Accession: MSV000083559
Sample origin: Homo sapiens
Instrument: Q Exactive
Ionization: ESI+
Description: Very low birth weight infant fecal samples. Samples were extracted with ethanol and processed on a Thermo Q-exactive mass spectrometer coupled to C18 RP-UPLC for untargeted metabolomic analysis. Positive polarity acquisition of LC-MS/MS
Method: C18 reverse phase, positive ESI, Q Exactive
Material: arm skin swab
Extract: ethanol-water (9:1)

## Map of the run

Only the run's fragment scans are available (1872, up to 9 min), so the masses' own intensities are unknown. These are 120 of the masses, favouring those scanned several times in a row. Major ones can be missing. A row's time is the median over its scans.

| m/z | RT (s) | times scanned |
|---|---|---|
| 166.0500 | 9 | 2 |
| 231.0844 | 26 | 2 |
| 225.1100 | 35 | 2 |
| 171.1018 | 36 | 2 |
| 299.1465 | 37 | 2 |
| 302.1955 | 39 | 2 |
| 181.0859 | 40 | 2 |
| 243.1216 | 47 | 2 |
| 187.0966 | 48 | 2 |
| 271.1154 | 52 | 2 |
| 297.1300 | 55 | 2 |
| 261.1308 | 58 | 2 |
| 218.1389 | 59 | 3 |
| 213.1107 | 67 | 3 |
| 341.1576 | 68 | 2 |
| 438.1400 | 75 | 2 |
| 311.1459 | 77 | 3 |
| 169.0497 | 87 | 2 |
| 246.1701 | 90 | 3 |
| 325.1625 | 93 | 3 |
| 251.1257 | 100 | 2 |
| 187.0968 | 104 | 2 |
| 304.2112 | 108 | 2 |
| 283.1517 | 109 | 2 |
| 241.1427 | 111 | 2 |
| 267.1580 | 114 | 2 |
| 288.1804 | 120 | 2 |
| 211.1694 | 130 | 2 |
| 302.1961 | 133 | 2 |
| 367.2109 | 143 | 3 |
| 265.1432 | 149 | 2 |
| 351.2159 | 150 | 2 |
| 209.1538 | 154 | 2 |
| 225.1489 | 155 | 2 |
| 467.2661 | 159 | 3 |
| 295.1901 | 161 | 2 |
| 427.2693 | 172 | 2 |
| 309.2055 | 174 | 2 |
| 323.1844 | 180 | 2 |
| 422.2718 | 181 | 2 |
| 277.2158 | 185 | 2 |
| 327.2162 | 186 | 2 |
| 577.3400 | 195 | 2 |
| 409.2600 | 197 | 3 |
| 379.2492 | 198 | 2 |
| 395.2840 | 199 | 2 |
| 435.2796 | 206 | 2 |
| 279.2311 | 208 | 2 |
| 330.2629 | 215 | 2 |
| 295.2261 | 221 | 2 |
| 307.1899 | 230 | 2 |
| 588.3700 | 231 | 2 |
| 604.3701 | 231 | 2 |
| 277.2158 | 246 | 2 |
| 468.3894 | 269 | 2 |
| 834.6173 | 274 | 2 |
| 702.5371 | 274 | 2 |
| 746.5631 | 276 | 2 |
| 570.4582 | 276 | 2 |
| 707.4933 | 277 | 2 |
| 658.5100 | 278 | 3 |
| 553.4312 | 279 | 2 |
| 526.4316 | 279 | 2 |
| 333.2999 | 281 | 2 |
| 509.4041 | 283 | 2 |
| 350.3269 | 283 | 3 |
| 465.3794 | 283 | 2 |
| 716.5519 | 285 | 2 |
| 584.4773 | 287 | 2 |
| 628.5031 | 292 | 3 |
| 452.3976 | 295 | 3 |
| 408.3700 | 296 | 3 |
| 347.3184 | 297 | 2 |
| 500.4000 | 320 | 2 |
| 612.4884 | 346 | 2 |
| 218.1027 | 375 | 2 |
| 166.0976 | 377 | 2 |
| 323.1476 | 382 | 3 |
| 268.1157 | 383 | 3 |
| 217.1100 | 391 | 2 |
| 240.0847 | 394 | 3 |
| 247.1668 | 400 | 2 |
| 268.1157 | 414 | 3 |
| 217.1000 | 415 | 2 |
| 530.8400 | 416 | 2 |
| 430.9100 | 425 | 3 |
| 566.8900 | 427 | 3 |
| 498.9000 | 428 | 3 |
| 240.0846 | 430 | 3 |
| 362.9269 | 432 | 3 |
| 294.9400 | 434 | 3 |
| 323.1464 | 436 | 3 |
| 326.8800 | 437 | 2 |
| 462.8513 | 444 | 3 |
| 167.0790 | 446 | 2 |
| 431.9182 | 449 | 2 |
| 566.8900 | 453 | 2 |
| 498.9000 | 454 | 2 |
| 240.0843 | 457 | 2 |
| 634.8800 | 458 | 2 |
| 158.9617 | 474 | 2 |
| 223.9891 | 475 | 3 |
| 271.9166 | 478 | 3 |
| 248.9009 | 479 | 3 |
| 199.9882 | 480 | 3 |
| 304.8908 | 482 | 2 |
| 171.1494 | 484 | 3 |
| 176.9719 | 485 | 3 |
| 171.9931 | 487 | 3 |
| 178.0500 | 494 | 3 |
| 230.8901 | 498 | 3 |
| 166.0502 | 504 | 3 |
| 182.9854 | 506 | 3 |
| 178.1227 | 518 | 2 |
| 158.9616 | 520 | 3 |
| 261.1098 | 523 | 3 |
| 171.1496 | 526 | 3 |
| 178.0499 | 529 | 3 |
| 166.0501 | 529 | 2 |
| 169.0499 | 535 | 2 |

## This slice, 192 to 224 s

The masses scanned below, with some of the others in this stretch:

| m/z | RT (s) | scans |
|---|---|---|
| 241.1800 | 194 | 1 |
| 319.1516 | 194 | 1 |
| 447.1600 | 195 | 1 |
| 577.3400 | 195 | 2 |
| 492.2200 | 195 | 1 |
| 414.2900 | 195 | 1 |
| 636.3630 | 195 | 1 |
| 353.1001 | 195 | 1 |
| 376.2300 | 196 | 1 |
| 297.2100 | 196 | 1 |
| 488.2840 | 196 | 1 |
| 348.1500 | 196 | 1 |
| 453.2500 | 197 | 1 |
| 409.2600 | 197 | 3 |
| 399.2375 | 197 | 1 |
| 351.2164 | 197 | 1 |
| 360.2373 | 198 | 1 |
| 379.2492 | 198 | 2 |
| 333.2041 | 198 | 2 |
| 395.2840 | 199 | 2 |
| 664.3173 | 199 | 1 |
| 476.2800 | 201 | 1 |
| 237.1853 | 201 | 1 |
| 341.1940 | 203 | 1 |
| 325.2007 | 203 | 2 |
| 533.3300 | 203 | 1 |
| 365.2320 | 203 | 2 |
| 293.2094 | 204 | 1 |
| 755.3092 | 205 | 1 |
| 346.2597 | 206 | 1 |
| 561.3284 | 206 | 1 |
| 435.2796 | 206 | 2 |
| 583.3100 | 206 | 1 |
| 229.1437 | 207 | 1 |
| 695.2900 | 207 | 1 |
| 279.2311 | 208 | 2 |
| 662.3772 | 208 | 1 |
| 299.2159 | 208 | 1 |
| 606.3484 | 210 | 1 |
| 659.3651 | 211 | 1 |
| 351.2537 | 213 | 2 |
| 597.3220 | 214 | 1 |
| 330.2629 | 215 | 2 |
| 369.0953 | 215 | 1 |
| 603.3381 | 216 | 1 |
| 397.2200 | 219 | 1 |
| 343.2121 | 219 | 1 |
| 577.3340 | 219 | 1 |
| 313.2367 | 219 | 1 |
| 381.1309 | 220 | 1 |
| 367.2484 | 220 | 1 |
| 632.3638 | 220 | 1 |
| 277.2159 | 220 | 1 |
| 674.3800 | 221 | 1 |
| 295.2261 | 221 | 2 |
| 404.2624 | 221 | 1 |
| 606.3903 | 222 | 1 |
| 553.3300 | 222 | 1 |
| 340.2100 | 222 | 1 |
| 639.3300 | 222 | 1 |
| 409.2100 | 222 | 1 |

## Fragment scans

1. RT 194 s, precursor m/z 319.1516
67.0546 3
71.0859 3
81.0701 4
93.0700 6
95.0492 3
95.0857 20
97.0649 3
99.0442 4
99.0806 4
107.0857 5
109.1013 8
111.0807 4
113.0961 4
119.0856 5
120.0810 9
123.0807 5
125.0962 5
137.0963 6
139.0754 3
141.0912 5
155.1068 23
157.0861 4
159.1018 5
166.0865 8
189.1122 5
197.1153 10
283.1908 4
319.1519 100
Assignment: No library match. Formula: undetermined. Small ions: 120.0810 C8H10N+, 119.0856 C9H11+, 109.1013 C8H13+, 107.0857 C8H11+, 95.0857 C7H11+, 93.0700 C7H9+, 81.0701 C6H9+, 71.0859 C5H11+, 67.0546 C5H7+.

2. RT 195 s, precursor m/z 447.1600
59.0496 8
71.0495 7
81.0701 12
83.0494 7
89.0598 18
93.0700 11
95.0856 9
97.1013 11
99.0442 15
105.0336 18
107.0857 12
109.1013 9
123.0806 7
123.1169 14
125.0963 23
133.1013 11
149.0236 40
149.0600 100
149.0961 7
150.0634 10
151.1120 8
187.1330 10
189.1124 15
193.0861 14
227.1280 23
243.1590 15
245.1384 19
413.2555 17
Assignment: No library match. Formula candidates: C18H27N2O11+, score 0.19. Small ions: 133.1013 C10H13+, 123.1169 C9H15+, 109.1013 C8H13+, 107.0857 C8H11+, 97.1013 C7H13+, 95.0856 C7H11+, 93.0700 C7H9+, 89.0598 C4H9O2+, 81.0701 C6H9+, 59.0496 C3H7O+.

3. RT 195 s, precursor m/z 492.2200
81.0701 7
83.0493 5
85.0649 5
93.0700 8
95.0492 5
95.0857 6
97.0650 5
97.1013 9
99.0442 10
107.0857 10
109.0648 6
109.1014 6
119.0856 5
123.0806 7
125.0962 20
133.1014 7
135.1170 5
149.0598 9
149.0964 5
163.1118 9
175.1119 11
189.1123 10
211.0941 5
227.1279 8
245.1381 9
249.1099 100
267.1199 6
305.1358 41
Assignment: Ion formula probably C25H34NO9+. A better scan would help confirm this.

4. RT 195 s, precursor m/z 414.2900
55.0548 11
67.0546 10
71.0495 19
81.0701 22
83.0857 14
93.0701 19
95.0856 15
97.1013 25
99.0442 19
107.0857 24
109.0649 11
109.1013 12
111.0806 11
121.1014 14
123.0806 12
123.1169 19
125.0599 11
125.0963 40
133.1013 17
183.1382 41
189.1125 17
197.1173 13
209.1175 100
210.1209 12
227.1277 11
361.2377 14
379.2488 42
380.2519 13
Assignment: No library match. Formula: undetermined. Small ions: 133.1013 C10H13+, 123.1169 C9H15+, 109.1013 C8H13+, 107.0857 C8H11+, 97.1013 C7H13+, 95.0856 C7H11+, 93.0701 C7H9+, 83.0857 C6H11+, 81.0701 C6H9+, 67.0546 C5H7+, 55.0548 C4H7+.

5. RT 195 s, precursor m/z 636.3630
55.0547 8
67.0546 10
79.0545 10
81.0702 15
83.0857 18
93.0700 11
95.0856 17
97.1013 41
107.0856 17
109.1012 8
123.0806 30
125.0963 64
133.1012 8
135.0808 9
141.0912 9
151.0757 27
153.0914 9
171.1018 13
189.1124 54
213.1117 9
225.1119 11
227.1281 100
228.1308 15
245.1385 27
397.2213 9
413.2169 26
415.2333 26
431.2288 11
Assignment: Ion formula probably C30H54NO13+.
Peak formulas, by exact mass:
431.2288: C21H35O9+
415.2333: C21H35O8+
413.2169: C21H33O8+
397.2213: C21H33O7+
245.1385: C12H21O5+
227.1281: C12H19O4+
225.1119: C12H17O4+
213.1117: C11H17O4+
189.1124: C9H17O4+
171.1018: C9H15O3+
153.0914: C9H13O2+
151.0757: C9H11O2+
141.0912: C8H13O2+
135.0808: C9H11O+
133.1012: C10H13+
109.1012: C8H13+
107.0856: C8H11+
97.1013: C7H13+
95.0856: C7H11+
93.0700: C7H9+
83.0857: C6H11+
81.0702: C6H9+
79.0545: C6H7+
67.0546: C5H7+
55.0547: C4H7+

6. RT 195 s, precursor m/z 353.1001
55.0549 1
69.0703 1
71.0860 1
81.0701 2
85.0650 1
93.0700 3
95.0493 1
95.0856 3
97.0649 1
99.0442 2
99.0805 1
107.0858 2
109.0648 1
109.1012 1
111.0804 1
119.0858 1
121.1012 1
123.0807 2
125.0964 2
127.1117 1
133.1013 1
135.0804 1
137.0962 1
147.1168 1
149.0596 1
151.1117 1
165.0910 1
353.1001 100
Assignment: Ion formula probably C18H18NaO6+. Estimated probability 0.56.
Peak formulas, by exact mass:
353.1001: precursor
165.0910: C10H13O2+ loss of C8H5NaO4
151.1117: C10H15O+
149.0596: C9H9O2+
147.1168: C11H15+
137.0962: C9H13O+
135.0804: C9H11O+
133.1013: C10H13+
119.0858: C9H11+
111.0804: C7H11O+
109.1012: C8H13+
109.0648: C7H9O+
107.0858: C8H11+
99.0805: C6H11O+
99.0442: C5H7O2+
97.0649: C6H9O+
95.0856: C7H11+
95.0493: C6H7O+
93.0700: C7H9+
85.0650: C5H9O+
81.0701: C6H9+
71.0860: C5H11+
69.0703: C5H9+
55.0549: C4H7+

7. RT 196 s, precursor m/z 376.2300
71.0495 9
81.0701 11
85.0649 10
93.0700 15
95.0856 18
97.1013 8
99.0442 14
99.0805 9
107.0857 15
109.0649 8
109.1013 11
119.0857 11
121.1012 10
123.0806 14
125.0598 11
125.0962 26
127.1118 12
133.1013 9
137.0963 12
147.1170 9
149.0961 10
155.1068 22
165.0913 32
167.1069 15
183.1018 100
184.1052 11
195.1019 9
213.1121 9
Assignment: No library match. Formula candidates: C16H35NNaO7+, score 0.78. If right, neutral C16H35NO7, [M+Na]+. If C16H35NNaO7+: assigned ions: 195.1019 C11H15O3+, 183.1018 C10H15O3+, 167.1069 C10H15O2+, 165.0913 C10H13O2+, 155.1068 C9H15O2+, 149.0961 C10H13O+, 147.1170 C11H15+, 137.0963 C9H13O+, 133.1013 C10H13+, 127.1118 C8H15O+, 125.0598 C7H9O2+, 119.0857 C9H11+, 109.1013 C8H13+, 109.0649 C7H9O+, 107.0857 C8H11+, 99.0805 C6H11O+, 99.0442 C5H7O2+, 97.1013 C7H13+, 95.0856 C7H11+, 93.0700 C7H9+, 85.0649 C5H9O+, 81.0701 C6H9+, 71.0495 C4H7O+.

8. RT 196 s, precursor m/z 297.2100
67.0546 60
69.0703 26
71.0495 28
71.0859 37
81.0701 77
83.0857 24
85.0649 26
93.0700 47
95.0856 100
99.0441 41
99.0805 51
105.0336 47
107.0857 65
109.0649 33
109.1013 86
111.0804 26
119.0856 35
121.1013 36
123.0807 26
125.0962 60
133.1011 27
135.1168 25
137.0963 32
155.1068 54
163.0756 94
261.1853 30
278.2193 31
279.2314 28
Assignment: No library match. Formula: undetermined. Small ions: 135.1168 C10H15+, 133.1011 C10H13+, 119.0856 C9H11+, 109.1013 C8H13+, 107.0857 C8H11+, 95.0856 C7H11+, 93.0700 C7H9+, 83.0857 C6H11+, 81.0701 C6H9+, 71.0859 C5H11+, 69.0703 C5H9+, 67.0546 C5H7+.

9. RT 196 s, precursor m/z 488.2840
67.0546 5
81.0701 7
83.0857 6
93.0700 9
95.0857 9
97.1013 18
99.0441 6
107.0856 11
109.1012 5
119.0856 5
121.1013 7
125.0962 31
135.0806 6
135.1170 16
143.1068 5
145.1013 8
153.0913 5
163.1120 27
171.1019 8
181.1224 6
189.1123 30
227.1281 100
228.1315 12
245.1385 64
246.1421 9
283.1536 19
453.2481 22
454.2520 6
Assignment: Ion formula probably C24H42NO9+. Another ion of the same compound would help confirm this. Estimated probability 0.51.
Peak formulas, by exact mass:
453.2481: C24H37O8+ loss of H2O + NH3
283.1536: C15H23O5+
245.1385: C12H21O5+
227.1281: C12H19O4+
189.1123: C9H17O4+
181.1224: C11H17O2+
171.1019: C9H15O3+
163.1120: C11H15O+
153.0913: C9H13O2+
145.1013: C11H13+
143.1068: C8H15O2+
135.1170: C10H15+
135.0806: C9H11O+
119.0856: C9H11+
109.1012: C8H13+
107.0856: C8H11+
99.0441: C5H7O2+
97.1013: C7H13+
95.0857: C7H11+
93.0700: C7H9+
83.0857: C6H11+
81.0701: C6H9+
67.0546: C5H7+

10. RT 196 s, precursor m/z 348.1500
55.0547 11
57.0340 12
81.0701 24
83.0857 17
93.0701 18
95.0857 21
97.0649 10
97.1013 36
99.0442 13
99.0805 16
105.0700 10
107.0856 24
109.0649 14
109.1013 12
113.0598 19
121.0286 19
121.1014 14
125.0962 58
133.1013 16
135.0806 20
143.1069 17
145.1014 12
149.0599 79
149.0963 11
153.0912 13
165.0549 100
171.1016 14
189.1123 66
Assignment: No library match. Formula: undetermined. Small ions: 145.1014 C11H13+, 133.1013 C10H13+, 109.1013 C8H13+, 107.0856 C8H11+, 105.0700 C8H9+, 97.1013 C7H13+, 95.0857 C7H11+, 93.0701 C7H9+, 83.0857 C6H11+, 81.0701 C6H9+, 57.0340 C3H5O+, 55.0547 C4H7+.

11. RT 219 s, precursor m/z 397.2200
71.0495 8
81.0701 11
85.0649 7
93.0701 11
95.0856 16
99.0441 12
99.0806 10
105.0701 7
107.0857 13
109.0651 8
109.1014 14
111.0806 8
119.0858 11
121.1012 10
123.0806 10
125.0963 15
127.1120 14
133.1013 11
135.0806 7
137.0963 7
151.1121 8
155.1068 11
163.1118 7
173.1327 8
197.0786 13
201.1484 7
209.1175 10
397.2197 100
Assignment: Ion formula probably C19H34NaO7+. Another ion of the same compound would help confirm this. Estimated probability 0.74.
Peak formulas, by exact mass:
397.2197: precursor
209.1175: C12H17O3+
201.1484: C11H21O3+ loss of C8H13NaO4
197.0786: C8H14NaO4+
173.1327: C13H17+
163.1118: C11H15O+
155.1068: C9H15O2+
151.1121: C10H15O+
137.0963: C9H13O+
135.0806: C9H11O+
133.1013: C10H13+
127.1120: C8H15O+
119.0858: C9H11+
111.0806: C7H11O+
109.1014: C8H13+
109.0651: C7H9O+
107.0857: C8H11+
105.0701: C8H9+
99.0806: C6H11O+
99.0441: C5H7O2+
95.0856: C7H11+
93.0701: C7H9+
85.0649: C5H9O+
81.0701: C6H9+
71.0495: C4H7O+

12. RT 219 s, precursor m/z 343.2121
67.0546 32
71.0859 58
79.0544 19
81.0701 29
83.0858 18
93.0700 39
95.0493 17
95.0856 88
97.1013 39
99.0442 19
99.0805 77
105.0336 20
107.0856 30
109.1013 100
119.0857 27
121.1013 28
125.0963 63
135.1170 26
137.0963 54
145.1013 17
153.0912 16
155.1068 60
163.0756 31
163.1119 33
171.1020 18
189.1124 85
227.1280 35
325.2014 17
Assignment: Likely formula C18H30O6 ([M+H]+, ion C18H31O6+). Estimated probability 0.87.
Peak formulas, by exact mass:
325.2014: C18H29O5+ loss of H2O
227.1280: C12H19O4+ loss of C6H12O2
189.1124: C9H17O4+ loss of C9H14O2
171.1020: C9H15O3+ loss of C9H16O3
163.1119: C11H15O+ loss of C7H16O5
163.0756: C10H11O2+
155.1068: C9H15O2+ loss of C9H16O4
153.0912: C9H13O2+ loss of C9H18O4
145.1013: C11H13+
137.0963: C9H13O+
135.1170: C10H15+
119.0857: C9H11+
109.1013: C8H13+
107.0856: C8H11+
105.0336: C7H5O+
99.0805: C6H11O+
99.0442: C5H7O2+
97.1013: C7H13+
95.0856: C7H11+
95.0493: C6H7O+
93.0700: C7H9+
83.0858: C6H11+
81.0701: C6H9+
79.0544: C6H7+
71.0859: C5H11+
67.0546: C5H7+

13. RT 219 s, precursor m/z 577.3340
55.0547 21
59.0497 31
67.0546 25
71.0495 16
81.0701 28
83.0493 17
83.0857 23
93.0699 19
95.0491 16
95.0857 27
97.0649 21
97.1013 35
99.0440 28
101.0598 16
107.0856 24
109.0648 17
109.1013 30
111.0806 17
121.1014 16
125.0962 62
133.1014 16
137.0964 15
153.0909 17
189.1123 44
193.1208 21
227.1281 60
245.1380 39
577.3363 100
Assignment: Ion formula probably C30H50NaO9+. Another ion of the same compound would help confirm this. Estimated probability 0.59.
Peak formulas, by exact mass:
577.3363: precursor
227.1281: C12H19O4+
193.1208: C10H18NaO2+
189.1123: C9H17O4+
153.0909: C9H13O2+
137.0964: C9H13O+
133.1014: C10H13+
111.0806: C7H11O+
109.1013: C8H13+
109.0648: C7H9O+
107.0856: C8H11+
101.0598: C5H9O2+
99.0440: C5H7O2+
97.1013: C7H13+
97.0649: C6H9O+
95.0857: C7H11+
95.0491: C6H7O+
93.0699: C7H9+
83.0857: C6H11+
83.0493: C5H7O+
81.0701: C6H9+
71.0495: C4H7O+
67.0546: C5H7+
59.0497: C3H7O+
55.0547: C4H7+

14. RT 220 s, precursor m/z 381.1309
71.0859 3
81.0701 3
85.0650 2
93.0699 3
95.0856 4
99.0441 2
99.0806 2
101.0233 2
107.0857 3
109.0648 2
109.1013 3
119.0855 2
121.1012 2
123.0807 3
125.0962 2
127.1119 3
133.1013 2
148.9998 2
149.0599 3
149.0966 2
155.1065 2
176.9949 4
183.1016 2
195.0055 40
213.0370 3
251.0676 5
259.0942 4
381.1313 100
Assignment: Likely formula C20H22O6 ([M+Na]+, ion C20H22NaO6+). Estimated probability 0.80.
Peak formulas, by exact mass:
381.1313: precursor
259.0942: C13H16NaO4+ loss of C7H6O2
251.0676: C14H12NaO3+ loss of C6H10O3
213.0370: C7H10NaO6+ loss of C13H12
183.1016: C10H15O3+ loss of C10H7NaO3
155.1065: C9H15O2+
149.0966: C10H13O+
149.0599: C9H9O2+
133.1013: C10H13+
127.1119: C8H15O+
119.0855: C9H11+
109.1013: C8H13+
109.0648: C7H9O+
107.0857: C8H11+
101.0233: C4H5O3+
99.0806: C6H11O+
99.0441: C5H7O2+
95.0856: C7H11+
93.0699: C7H9+
85.0650: C5H9O+
81.0701: C6H9+
71.0859: C5H11+
Chance of each structure for C20H22O6 [M+Na]+:
Triethylene glycol dibenzoate, O=C(OCCOCCOCCOC(=O)c1ccccc1)c1ccccc1, p=26%
O=Cc1ccccc1OCCOCCOCCOc1ccccc1C=O, p=3%
something else, p=71%

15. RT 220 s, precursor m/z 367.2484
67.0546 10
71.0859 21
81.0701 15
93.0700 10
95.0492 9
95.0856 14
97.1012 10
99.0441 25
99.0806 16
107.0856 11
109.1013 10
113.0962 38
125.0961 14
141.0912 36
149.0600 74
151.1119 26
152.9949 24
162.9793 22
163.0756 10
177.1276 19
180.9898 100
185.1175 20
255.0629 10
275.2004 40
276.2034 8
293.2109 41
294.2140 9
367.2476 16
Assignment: Likely formula C21H34O5 ([M+H]+, ion C21H35O5+). A better scan would help confirm this. Estimated probability 0.77.
Peak formulas, by exact mass:
367.2476: precursor
293.2109: C18H29O3+ loss of C3H6O2
275.2004: C18H27O2+ loss of C3H8O3
185.1175: C10H17O3+ loss of C11H18O2
177.1276: C12H17O+ loss of C9H18O4
163.0756: C10H11O2+
151.1119: C10H15O+
149.0600: C9H9O2+
141.0912: C8H13O2+
113.0962: C7H13O+
109.1013: C8H13+
107.0856: C8H11+
99.0806: C6H11O+
99.0441: C5H7O2+
97.1012: C7H13+
95.0856: C7H11+
95.0492: C6H7O+
93.0700: C7H9+
81.0701: C6H9+
71.0859: C5H11+
67.0546: C5H7+

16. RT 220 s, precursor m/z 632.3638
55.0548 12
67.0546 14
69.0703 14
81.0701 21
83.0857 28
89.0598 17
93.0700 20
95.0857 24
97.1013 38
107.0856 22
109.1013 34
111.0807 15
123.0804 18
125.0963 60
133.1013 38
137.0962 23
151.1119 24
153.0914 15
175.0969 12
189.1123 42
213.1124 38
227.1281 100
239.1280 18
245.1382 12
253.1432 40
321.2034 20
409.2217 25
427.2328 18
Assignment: Ion formula probably C29H55NNaO12+. Another ion of the same compound would help confirm this. Estimated probability 0.56.
Peak formulas, by exact mass:
427.2328: C20H36NaO8+
409.2217: C20H34NaO7+
321.2034: C17H30NaO4+
239.1280: C13H19O4+
227.1281: C12H19O4+
213.1124: C11H17O4+
189.1123: C9H17O4+
175.0969: C8H15O4+
153.0914: C9H13O2+
151.1119: C10H15O+
137.0962: C9H13O+
133.1013: C10H13+
111.0807: C7H11O+
109.1013: C8H13+
107.0856: C8H11+
97.1013: C7H13+
95.0857: C7H11+
93.0700: C7H9+
89.0598: C4H9O2+
83.0857: C6H11+
81.0701: C6H9+
69.0703: C5H9+
67.0546: C5H7+
55.0548: C4H7+

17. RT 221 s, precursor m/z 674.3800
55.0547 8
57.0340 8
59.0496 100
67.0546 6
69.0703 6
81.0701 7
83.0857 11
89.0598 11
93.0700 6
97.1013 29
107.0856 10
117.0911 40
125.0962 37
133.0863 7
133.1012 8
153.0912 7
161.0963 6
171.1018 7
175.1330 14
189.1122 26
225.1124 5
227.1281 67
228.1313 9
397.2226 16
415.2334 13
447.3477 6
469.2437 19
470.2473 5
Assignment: Ion formula probably C31H53N7NaO8+. The call may need more than this one scan. Estimated probability 0.64.
Peak formulas, by exact mass:
175.1330: C9H19O3+
171.1018: C9H15O3+
161.0963: C11H13O+
153.0912: C9H13O2+
133.1012: C10H13+
117.0911: C6H13O2+
107.0856: C8H11+
97.1013: C7H13+
93.0700: C7H9+
83.0857: C6H11+
81.0701: C6H9+
69.0703: C5H9+
67.0546: C5H7+
59.0496: C3H7O+
57.0340: C3H5O+
55.0547: C4H7+

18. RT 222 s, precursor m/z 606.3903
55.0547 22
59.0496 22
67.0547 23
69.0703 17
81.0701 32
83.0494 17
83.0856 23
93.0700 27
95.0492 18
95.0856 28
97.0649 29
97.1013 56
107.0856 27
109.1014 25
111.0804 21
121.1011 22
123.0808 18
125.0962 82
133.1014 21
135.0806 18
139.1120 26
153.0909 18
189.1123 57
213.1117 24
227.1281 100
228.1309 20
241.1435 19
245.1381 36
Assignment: Ion formula probably C30H56NO11+. Another ion of the same compound would help confirm this. Estimated probability 0.59.
Peak formulas, by exact mass:
245.1381: C12H21O5+
241.1435: C13H21O4+
227.1281: C12H19O4+
213.1117: C11H17O4+
189.1123: C9H17O4+
153.0909: C9H13O2+
139.1120: C9H15O+
135.0806: C9H11O+
133.1014: C10H13+
111.0804: C7H11O+
109.1014: C8H13+
107.0856: C8H11+
97.1013: C7H13+
97.0649: C6H9O+
95.0856: C7H11+
95.0492: C6H7O+
93.0700: C7H9+
83.0856: C6H11+
83.0494: C5H7O+
81.0701: C6H9+
69.0703: C5H9+
67.0547: C5H7+
59.0496: C3H7O+
55.0547: C4H7+

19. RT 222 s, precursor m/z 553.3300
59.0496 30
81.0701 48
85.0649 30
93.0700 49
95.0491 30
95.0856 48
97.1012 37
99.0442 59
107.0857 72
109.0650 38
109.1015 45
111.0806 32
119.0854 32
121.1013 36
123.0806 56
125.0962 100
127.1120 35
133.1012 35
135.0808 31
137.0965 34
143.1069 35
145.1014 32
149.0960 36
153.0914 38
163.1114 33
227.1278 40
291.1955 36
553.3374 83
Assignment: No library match. Formula candidates: C30H50O7P+, score 0.33. Small ions: 145.1014 C11H13+, 133.1012 C10H13+, 119.0854 C9H11+, 109.1015 C8H13+, 107.0857 C8H11+, 97.1012 C7H13+, 95.0856 C7H11+, 93.0700 C7H9+, 81.0701 C6H9+, 59.0496 C3H7O+.

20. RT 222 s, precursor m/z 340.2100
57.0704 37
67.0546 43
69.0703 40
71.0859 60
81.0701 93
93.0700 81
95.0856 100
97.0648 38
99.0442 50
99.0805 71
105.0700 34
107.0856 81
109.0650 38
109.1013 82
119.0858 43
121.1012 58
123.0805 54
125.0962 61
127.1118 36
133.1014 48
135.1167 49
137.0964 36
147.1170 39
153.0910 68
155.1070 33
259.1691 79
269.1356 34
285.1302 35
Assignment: Ion formula probably C18H30NO5+. Estimated probability 0.68.
Peak formulas, by exact mass:
259.1691: C17H23O2+
155.1070: C9H15O2+ loss of C9H15NO3
153.0910: C9H13O2+ loss of C9H17NO3
147.1170: C11H15+ loss of C7H15NO5
137.0964: C9H13O+
135.1167: C10H15+
133.1014: C10H13+
127.1118: C8H15O+
119.0858: C9H11+
109.1013: C8H13+
109.0650: C7H9O+
107.0856: C8H11+
105.0700: C8H9+
99.0805: C6H11O+
99.0442: C5H7O2+
97.0648: C6H9O+
95.0856: C7H11+
93.0700: C7H9+
81.0701: C6H9+
71.0859: C5H11+
69.0703: C5H9+
67.0546: C5H7+
57.0704: C4H9+

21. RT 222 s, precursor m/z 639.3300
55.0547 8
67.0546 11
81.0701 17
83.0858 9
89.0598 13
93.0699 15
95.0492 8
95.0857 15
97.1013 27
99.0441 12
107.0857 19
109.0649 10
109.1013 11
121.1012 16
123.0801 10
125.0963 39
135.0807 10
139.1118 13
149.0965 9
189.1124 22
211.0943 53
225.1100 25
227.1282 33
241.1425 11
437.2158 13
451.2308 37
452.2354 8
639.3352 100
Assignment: Ion formula probably C31H52NaO12+.
Peak formulas, by exact mass:
639.3352: precursor
227.1282: C12H19O4+
225.1100: C10H18NaO4+
211.0943: C9H16NaO4+
189.1124: C9H17O4+
149.0965: C10H13O+
139.1118: C9H15O+
135.0807: C9H11O+
109.1013: C8H13+
109.0649: C7H9O+
107.0857: C8H11+
99.0441: C5H7O2+
97.1013: C7H13+
95.0857: C7H11+
95.0492: C6H7O+
93.0699: C7H9+
89.0598: C4H9O2+
83.0858: C6H11+
81.0701: C6H9+
67.0546: C5H7+
55.0547: C4H7+

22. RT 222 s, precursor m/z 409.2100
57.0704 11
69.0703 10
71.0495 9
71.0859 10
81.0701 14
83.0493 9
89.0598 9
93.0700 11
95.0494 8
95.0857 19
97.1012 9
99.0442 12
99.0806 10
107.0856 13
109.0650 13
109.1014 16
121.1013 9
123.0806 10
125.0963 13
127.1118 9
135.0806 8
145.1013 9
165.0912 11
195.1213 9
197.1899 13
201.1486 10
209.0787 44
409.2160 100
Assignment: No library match. Formula: undetermined. Small ions: 145.1013 C11H13+, 109.1014 C8H13+, 107.0856 C8H11+, 97.1012 C7H13+, 95.0857 C7H11+, 93.0700 C7H9+, 89.0598 C4H9O2+, 81.0701 C6H9+, 71.0859 C5H11+, 69.0703 C5H9+, 57.0704 C4H9+.

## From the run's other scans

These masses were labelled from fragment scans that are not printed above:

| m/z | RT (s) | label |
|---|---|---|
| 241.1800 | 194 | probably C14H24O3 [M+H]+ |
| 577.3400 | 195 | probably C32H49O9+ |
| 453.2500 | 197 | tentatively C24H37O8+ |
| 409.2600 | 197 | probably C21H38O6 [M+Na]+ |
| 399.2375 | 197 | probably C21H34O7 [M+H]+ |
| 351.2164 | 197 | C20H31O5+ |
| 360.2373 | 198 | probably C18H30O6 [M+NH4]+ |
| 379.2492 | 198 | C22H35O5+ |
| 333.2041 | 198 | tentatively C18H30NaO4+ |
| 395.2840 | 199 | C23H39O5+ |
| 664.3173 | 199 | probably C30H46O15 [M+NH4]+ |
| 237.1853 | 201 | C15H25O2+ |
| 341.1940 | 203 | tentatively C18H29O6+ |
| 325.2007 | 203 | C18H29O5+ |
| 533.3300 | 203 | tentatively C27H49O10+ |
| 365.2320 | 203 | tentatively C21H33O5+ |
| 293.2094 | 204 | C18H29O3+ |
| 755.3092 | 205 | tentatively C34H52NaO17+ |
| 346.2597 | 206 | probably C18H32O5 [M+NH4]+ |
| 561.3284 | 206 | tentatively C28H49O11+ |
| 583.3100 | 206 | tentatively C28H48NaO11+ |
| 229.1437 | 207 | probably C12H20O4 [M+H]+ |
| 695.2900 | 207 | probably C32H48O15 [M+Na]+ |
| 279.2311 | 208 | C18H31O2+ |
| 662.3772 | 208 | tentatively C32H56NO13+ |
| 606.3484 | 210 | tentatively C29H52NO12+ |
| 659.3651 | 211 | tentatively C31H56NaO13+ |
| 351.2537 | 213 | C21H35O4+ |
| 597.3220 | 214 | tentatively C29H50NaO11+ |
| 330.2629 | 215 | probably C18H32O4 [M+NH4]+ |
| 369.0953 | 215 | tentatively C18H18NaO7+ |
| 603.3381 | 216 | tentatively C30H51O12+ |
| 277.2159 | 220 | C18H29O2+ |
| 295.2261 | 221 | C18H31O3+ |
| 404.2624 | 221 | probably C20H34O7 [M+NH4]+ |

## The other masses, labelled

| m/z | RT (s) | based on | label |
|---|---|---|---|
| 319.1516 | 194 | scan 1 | unknown |
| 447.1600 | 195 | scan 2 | unknown |
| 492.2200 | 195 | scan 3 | tentatively C25H34NO9+ |
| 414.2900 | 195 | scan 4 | unknown |
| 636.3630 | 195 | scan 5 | tentatively C30H54NO13+ |
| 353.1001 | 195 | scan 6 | tentatively C18H18NaO6+ |
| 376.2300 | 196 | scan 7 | unknown |
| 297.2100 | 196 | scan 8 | unknown |
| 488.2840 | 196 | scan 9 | tentatively C24H42NO9+ |
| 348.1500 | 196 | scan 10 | unknown |
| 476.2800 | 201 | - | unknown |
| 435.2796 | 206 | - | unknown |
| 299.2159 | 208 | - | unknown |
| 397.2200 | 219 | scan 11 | tentatively C19H34NaO7+ |
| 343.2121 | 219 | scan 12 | probably C18H30O6 [M+H]+ |
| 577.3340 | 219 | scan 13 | tentatively C30H50NaO9+ |
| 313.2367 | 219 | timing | probably [M+H]+ of the molecule that gives 330.2629 (C18H32O4) |
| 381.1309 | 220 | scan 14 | probably C20H22O6 [M+Na]+ |
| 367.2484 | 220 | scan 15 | probably C21H34O5 [M+H]+ |
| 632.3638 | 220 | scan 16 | tentatively C29H55NNaO12+ |
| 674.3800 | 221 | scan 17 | tentatively C31H53N7NaO8+ |
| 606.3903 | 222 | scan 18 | tentatively C30H56NO11+ |
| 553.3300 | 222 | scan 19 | unknown |
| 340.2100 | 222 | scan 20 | tentatively C18H30NO5+ |
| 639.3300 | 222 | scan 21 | tentatively C31H52NaO12+ |
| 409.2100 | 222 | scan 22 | unknown |

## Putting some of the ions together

- At 215 s, 2 masses probably come from one molecule, C18H32O4: 330.2629 [M+NH4]+ and 313.2367 [M+H]+.